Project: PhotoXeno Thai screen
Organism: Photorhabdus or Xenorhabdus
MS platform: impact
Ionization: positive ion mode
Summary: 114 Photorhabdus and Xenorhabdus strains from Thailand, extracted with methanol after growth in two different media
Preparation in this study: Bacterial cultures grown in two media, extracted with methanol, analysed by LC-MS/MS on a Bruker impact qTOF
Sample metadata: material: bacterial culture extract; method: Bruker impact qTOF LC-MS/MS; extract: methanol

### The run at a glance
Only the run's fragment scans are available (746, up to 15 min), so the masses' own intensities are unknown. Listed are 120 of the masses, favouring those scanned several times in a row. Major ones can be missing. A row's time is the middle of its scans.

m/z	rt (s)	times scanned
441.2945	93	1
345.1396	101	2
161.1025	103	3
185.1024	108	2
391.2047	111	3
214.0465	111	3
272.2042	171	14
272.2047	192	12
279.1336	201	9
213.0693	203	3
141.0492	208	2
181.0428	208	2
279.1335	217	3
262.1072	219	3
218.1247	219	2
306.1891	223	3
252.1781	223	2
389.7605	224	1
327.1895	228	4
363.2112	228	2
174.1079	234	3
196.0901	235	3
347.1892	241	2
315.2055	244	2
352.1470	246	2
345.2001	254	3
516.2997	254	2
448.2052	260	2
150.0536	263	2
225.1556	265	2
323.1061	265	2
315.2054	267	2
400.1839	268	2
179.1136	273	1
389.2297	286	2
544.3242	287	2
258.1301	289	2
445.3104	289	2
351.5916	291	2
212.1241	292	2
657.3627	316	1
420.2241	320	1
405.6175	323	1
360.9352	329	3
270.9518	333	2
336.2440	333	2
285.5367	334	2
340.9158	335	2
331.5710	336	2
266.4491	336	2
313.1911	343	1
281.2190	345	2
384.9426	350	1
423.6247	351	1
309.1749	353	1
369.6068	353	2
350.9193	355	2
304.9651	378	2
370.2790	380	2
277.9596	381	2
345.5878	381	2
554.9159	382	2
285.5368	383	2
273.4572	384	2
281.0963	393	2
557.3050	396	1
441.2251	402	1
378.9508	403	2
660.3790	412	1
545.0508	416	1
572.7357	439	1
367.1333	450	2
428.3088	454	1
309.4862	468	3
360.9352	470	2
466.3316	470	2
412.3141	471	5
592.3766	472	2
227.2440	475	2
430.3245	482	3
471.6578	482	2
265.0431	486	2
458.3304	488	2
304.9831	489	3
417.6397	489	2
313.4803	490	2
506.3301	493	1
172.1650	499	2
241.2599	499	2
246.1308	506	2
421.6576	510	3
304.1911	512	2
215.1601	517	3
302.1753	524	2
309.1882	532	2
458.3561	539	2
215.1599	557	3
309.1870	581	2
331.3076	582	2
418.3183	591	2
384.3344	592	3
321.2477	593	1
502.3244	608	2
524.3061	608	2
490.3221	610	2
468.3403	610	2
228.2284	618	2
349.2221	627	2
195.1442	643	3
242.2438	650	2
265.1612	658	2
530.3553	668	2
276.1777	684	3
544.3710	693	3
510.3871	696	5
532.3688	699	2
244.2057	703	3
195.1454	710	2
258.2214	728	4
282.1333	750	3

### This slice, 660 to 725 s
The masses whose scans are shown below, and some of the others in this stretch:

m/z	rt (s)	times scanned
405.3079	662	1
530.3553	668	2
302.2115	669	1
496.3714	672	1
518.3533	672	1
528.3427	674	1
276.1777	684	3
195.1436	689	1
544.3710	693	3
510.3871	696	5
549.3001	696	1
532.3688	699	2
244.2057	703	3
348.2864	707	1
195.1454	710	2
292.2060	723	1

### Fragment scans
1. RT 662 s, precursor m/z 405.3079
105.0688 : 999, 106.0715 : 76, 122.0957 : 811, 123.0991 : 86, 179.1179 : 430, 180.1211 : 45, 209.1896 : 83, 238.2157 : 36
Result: Likely formula C24H37NO3 ([M+NH4]+, ion C24H41N2O3+).
Peak assignments: 105.0688 = C8H9+; 122.0957 = C8H12N+; 179.1179 = C10H15N2O+; 209.1896 = C14H25O+

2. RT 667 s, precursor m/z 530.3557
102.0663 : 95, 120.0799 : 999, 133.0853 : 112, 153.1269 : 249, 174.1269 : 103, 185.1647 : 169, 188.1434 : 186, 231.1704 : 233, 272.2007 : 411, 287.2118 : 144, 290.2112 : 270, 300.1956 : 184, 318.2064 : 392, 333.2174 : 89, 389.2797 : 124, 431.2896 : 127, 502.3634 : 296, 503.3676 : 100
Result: Likely formula C30H47N3O5 ([M+H]+, ion C30H48N3O5+).
Peak assignments: 102.0663 = C3H8N3O+; 120.0799 = C8H10N+; 153.1269 = C10H17O+; 174.1269 = C12H16N+; 185.1647 = C10H21N2O+; 188.1434 = C13H18N+; 272.2007 = C18H26NO+; 287.2118 = C18H27N2O+; 290.2112 = C18H28NO2+; 300.1956 = C19H26NO2+; 318.2064 = C19H28NO3+; 333.2174 = C19H29N2O3+; 431.2896 = C25H39N2O4+ loss of C5H9NO; 502.3634 = C29H48N3O4+ loss of CO

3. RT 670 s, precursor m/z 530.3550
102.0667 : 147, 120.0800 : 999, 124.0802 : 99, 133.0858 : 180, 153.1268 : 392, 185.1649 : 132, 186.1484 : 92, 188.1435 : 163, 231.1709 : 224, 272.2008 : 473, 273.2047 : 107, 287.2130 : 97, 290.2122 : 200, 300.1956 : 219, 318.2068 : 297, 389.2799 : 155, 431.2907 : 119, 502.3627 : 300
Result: Likely formula C30H47N3O5 ([M+H]+, ion C30H48N3O5+).
Peak assignments: 102.0667 = C3H8N3O+; 120.0800 = C8H10N+; 153.1268 = C10H17O+; 185.1649 = C10H21N2O+; 186.1484 = C10H20NO2+; 188.1435 = C13H18N+; 272.2008 = C18H26NO+; 287.2130 = C18H27N2O+; 290.2122 = C18H28NO2+; 300.1956 = C19H26NO2+; 318.2068 = C19H28NO3+; 502.3627 = C29H48N3O4+ loss of CO

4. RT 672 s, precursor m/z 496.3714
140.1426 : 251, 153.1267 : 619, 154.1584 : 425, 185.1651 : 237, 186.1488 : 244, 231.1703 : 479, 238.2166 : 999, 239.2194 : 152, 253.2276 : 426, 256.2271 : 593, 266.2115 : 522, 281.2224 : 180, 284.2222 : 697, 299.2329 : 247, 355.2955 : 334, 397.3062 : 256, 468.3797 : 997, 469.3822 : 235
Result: [M+H]+ of Xefoampeptide B (C27H49N3O5); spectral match. CCCCCCCC1CC(=O)NC(CC(C)C)C(=O)NC(CC(C)C)C(=O)NC(C(C)C)C(=O)O1 A positional isomer or stereoisomer could give the same spectrum.
Peak assignments: 140.1426 = C9H18N+; 153.1267 = C10H17O+; 154.1584 = C10H20N+; 185.1651 = C10H21N2O+; 186.1488 = C10H20NO2+; 238.2166 = C15H28NO+; 253.2276 = C15H29N2O+; 256.2271 = C15H30NO2+; 266.2115 = C16H28NO2+; 281.2224 = C16H29N2O2+; 284.2222 = C16H30NO3+; 299.2329 = C16H31N2O3+; 397.3062 = C22H41N2O4+ loss of C5H9NO; 468.3797 = C26H50N3O4+ loss of CO

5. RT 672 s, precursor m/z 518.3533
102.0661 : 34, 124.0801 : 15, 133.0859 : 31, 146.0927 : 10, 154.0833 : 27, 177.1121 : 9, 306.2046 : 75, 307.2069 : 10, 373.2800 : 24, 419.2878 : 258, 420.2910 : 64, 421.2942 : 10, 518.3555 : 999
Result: Comes out with scan 4, and the two masses fit one molecule, C27H49N3O5, as [M+H]+ there and [M+Na]+ here. That would make the ion C27H49N3NaO5+.
Peak assignments: 102.0661 = C3H8N3O+; 154.0833 = C6H13NNaO2+; 518.3555 = C27H49N3NaO5+ (precursor)

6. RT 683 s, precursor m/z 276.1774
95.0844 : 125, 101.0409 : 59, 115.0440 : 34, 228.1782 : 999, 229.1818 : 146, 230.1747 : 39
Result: Formula candidates: C17H26NS+, score 0.86. If right, neutral C17H25NS, [M+H]+. Under C17H26NS+: peaks explained: 101.0409 C5H9S+, 95.0844 C7H11+.

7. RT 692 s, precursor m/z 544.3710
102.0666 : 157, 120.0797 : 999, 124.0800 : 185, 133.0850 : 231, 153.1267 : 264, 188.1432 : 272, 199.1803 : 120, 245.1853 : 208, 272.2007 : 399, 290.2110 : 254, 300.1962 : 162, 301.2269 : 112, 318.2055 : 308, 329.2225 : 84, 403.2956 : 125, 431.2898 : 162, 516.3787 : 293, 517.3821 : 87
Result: Likely formula C31H49N3O5 ([M+H]+, ion C31H50N3O5+).
Peak assignments: 102.0666 = C3H8N3O+; 120.0797 = C8H10N+; 153.1267 = C10H17O+; 188.1432 = C13H18N+; 199.1803 = C11H23N2O+; 245.1853 = C12H25N2O3+; 272.2007 = C18H26NO+; 290.2110 = C18H28NO2+; 300.1962 = C19H26NO2+; 301.2269 = C19H29N2O+; 318.2055 = C19H28NO3+; 329.2225 = C20H29N2O2+; 516.3787 = C30H50N3O4+ loss of CO

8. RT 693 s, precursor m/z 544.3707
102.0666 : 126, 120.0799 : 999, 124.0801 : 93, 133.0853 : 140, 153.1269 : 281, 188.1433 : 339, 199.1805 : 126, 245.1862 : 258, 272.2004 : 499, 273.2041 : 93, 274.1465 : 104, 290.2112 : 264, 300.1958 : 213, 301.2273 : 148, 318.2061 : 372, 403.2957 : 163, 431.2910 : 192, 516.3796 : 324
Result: Likely formula C31H49N3O5 ([M+H]+, ion C31H50N3O5+).
Peak assignments: 102.0666 = C3H8N3O+; 120.0799 = C8H10N+; 153.1269 = C10H17O+; 188.1433 = C13H18N+; 199.1805 = C11H23N2O+; 272.2004 = C18H26NO+; 290.2112 = C18H28NO2+; 300.1958 = C19H26NO2+; 301.2273 = C19H29N2O+; 318.2061 = C19H28NO3+; 516.3796 = C30H50N3O4+ loss of CO

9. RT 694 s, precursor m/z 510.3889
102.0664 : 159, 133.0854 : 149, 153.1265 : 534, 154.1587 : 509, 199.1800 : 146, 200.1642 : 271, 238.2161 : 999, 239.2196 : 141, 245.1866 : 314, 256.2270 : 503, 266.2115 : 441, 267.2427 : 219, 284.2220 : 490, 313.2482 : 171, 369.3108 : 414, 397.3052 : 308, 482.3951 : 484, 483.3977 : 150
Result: Likely formula C28H51N3O5 ([M+H]+, ion C28H52N3O5+). Likely class: Peptidomimetics.
Peak assignments: 102.0664 = C3H8N3O+; 153.1265 = C10H17O+; 154.1587 = C10H20N+; 199.1800 = C11H23N2O+; 200.1642 = C11H22NO2+; 238.2161 = C15H28NO+; 256.2270 = C15H30NO2+; 266.2115 = C16H28NO2+; 267.2427 = C16H31N2O+; 284.2220 = C16H30NO3+; 313.2482 = C17H33N2O3+; 482.3951 = C27H52N3O4+ loss of CO

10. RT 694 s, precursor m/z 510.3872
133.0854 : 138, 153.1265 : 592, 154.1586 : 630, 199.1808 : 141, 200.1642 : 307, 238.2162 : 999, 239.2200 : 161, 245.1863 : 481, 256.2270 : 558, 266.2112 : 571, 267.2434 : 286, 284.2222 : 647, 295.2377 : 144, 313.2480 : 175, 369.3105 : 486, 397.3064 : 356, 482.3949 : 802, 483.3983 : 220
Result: Likely formula C28H51N3O5 ([M+H]+, ion C28H52N3O5+). Likely class: Peptidomimetics.
Peak assignments: 153.1265 = C10H17O+; 154.1586 = C10H20N+; 199.1808 = C11H23N2O+; 200.1642 = C11H22NO2+; 238.2162 = C15H28NO+; 256.2270 = C15H30NO2+; 266.2112 = C16H28NO2+; 267.2434 = C16H31N2O+; 284.2222 = C16H30NO3+; 295.2377 = C17H31N2O2+; 313.2480 = C17H33N2O3+; 482.3949 = C27H52N3O4+ loss of CO

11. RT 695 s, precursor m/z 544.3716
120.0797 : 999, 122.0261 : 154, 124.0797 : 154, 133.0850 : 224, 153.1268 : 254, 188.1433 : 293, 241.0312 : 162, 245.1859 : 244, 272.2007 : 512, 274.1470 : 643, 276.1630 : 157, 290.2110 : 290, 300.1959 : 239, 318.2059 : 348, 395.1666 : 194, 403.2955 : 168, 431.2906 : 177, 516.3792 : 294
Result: Likely formula C31H49N3O5 ([M+H]+, ion C31H50N3O5+). Likely class: Peptidomimetics.
Peak assignments: 120.0797 = C8H10N+; 153.1268 = C10H17O+; 188.1433 = C13H18N+; 272.2007 = C18H26NO+; 290.2110 = C18H28NO2+; 300.1959 = C19H26NO2+; 318.2059 = C19H28NO3+; 516.3792 = C30H50N3O4+ loss of CO

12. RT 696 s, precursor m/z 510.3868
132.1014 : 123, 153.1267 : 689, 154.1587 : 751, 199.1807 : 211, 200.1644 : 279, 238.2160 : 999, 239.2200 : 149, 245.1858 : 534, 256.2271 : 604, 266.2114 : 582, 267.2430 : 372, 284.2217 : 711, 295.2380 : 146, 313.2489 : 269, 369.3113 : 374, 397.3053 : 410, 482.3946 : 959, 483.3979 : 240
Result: Likely formula C28H51N3O5 ([M+H]+, ion C28H52N3O5+).
Peak assignments: 132.1014 = C6H14NO2+; 153.1267 = C10H17O+; 154.1587 = C10H20N+; 199.1807 = C11H23N2O+; 200.1644 = C11H22NO2+; 238.2160 = C15H28NO+; 256.2271 = C15H30NO2+; 266.2114 = C16H28NO2+; 267.2430 = C16H31N2O+; 284.2217 = C16H30NO3+; 295.2380 = C17H31N2O2+; 313.2489 = C17H33N2O3+; 482.3946 = C27H52N3O4+ loss of CO

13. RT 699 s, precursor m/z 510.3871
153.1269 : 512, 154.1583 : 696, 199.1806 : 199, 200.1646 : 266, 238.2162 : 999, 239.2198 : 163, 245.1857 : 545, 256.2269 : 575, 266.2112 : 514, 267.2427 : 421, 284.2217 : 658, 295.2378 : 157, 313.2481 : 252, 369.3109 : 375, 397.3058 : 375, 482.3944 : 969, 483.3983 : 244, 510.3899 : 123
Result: Likely formula C28H51N3O5 ([M+H]+, ion C28H52N3O5+).
Peak assignments: 153.1269 = C10H17O+; 154.1583 = C10H20N+; 199.1806 = C11H23N2O+; 200.1646 = C11H22NO2+; 238.2162 = C15H28NO+; 256.2269 = C15H30NO2+; 266.2112 = C16H28NO2+; 267.2427 = C16H31N2O+; 284.2217 = C16H30NO3+; 295.2378 = C17H31N2O2+; 313.2481 = C17H33N2O3+; 482.3944 = C27H52N3O4+ loss of CO; 510.3899 = C28H52N3O5+ (precursor)

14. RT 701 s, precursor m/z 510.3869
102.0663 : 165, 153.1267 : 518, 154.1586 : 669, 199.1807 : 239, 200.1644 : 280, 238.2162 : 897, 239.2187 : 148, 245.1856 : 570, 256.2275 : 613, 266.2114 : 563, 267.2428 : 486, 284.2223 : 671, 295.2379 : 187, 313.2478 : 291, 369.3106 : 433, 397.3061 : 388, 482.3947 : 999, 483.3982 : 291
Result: Likely formula C28H51N3O5 ([M+H]+, ion C28H52N3O5+).
Peak assignments: 102.0663 = C3H8N3O+; 153.1267 = C10H17O+; 154.1586 = C10H20N+; 199.1807 = C11H23N2O+; 200.1644 = C11H22NO2+; 238.2162 = C15H28NO+; 256.2275 = C15H30NO2+; 266.2114 = C16H28NO2+; 267.2428 = C16H31N2O+; 284.2223 = C16H30NO3+; 295.2379 = C17H31N2O2+; 313.2478 = C17H33N2O3+; 482.3947 = C27H52N3O4+ loss of CO

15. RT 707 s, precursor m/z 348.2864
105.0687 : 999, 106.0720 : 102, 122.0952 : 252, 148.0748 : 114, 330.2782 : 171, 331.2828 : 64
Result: Formula C22H37NO2, ion [M+H]+. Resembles 3-hydroxytetradecanoyl phenethylamine (C(O)(CCCCCCCCCCC)CC(=O)NCCc1ccccc1) but not peak for peak; possibly an isomer. Chain isomers are possible.
Peak assignments: 105.0687 = C8H9+; 122.0952 = C8H12N+; 148.0748 = C9H10NO+; 330.2782 = C22H36NO+ loss of H2O

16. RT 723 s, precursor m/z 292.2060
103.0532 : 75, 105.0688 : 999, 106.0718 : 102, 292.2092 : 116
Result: Formula candidates: C21H26N+, score 0.35; C18H30NS+, score 0.19.

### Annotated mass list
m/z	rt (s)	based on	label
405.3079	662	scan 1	probably C24H37NO3 [M+NH4]+
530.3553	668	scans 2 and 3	probably C30H47N3O5 [M+H]+
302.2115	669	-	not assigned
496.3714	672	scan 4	putatively Xefoampeptide B or an isomer, C27H49N3O5 [M+H]+
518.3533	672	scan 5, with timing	probably [M+Na]+ of the molecule that gives 496.3714 (putatively Xefoampeptide B or an isomer)
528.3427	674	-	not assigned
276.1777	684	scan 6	not assigned
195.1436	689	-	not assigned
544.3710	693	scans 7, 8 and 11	probably C31H49N3O5 [M+H]+
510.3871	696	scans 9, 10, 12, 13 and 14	probably C28H51N3O5 [M+H]+
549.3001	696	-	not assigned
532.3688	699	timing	probably [M+Na]+ of the molecule that gives 510.3871 (C28H51N3O5)
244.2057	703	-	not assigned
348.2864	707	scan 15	tentatively 3-hydroxytetradecanoyl phenethylamine or an isomer, C22H37NO2 [M+H]+
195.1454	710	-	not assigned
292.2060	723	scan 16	not assigned

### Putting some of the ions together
- At 672 s, 2 masses probably come from one molecule, putatively Xefoampeptide B or an isomer (C27H49N3O5): 496.3714 [M+H]+ and 518.3533 [M+Na]+.
- At 696 s, 2 masses probably come from one molecule, C28H51N3O5: 510.3871 [M+H]+ and 532.3688 [M+Na]+.